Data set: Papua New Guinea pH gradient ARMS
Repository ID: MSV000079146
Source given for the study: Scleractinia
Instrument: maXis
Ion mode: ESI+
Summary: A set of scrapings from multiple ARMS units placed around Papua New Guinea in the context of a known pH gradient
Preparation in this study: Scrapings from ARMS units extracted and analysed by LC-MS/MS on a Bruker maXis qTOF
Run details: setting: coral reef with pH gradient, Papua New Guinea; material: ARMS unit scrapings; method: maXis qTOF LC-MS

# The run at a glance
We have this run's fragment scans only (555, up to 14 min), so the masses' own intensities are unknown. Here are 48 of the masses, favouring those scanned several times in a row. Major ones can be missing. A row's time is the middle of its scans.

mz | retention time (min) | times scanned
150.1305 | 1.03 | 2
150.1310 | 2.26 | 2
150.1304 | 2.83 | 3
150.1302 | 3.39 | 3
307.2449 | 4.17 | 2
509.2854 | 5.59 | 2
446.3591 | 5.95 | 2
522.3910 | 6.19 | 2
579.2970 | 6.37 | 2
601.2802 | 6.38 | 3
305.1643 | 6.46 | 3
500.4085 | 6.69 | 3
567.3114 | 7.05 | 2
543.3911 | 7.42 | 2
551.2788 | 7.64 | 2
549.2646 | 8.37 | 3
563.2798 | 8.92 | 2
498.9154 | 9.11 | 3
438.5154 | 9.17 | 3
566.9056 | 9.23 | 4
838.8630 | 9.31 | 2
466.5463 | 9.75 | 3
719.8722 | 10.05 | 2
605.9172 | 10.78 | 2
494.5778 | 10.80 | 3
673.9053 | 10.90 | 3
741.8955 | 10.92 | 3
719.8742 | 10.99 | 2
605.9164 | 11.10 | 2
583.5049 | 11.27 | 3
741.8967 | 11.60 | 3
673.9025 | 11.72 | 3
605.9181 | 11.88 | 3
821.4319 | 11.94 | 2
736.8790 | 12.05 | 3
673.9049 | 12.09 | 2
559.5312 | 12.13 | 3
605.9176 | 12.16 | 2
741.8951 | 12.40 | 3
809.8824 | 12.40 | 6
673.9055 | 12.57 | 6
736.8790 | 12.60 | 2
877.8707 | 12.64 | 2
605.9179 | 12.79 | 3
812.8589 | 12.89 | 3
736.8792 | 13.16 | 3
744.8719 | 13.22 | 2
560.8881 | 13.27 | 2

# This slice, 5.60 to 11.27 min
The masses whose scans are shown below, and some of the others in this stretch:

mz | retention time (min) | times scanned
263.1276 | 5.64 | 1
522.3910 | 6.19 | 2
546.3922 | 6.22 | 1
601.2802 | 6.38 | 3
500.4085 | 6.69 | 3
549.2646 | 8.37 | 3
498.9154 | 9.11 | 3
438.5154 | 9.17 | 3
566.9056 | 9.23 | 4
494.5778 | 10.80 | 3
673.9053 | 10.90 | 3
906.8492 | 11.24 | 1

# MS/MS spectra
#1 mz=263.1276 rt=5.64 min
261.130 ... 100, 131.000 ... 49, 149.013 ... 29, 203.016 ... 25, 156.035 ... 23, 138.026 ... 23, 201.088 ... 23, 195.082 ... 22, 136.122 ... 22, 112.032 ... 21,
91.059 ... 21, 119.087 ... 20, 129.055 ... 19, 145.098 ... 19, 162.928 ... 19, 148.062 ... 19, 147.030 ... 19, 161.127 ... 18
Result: Ion formula probably C15H19O4+. Some main peaks are unassigned, so the spectrum may be mixed.

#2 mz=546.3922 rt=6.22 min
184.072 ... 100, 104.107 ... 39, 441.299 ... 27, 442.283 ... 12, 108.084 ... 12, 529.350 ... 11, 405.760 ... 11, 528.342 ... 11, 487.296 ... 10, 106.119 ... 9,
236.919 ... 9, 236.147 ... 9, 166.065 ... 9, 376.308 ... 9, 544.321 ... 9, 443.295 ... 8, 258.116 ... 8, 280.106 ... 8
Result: Ion formula probably C29H57NO6P+. (p = 0.66). Class: Glycerophospholipids.
Assigned peaks:
104.107 = C5H14NO+
166.065 = C12H8N+
184.072 = C5H15NO4P+

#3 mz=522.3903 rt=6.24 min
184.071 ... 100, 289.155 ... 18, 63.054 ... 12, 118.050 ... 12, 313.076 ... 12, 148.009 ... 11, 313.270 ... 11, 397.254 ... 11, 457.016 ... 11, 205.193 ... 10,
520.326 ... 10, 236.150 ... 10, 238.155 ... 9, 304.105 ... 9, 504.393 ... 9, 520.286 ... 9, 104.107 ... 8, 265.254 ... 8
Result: Ion formula probably C27H57NO6P+. (p = 0.55).
Assigned peaks:
104.107 = C5H14NO+
118.050 = C4H8NO3+
184.071 = C5H15NO4P+
205.193 = C15H25+
238.155 = C10H25NO3P+
265.254 = C18H33O+
313.270 = C19H37O3+

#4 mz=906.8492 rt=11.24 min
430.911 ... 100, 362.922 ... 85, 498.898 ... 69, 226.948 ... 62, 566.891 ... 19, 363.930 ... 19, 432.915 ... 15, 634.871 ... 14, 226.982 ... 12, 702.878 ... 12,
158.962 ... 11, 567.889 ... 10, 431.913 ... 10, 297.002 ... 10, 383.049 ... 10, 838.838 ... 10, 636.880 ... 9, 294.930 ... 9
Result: Ion formula probably C57H112NO6+. Some main peaks are unassigned, so the spectrum may be mixed.

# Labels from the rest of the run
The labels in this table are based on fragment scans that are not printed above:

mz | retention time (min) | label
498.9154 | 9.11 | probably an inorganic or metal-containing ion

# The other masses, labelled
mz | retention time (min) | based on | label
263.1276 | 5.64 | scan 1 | tentatively C15H19O4+ (the spectrum may be mixed)
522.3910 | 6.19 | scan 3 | tentatively C27H57NO6P+
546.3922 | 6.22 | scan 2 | tentatively C29H57NO6P+
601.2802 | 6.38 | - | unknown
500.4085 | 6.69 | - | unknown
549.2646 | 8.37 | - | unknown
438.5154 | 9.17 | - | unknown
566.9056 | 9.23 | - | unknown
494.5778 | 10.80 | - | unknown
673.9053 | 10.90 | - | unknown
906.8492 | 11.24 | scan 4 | tentatively C57H112NO6+ (the spectrum may be mixed)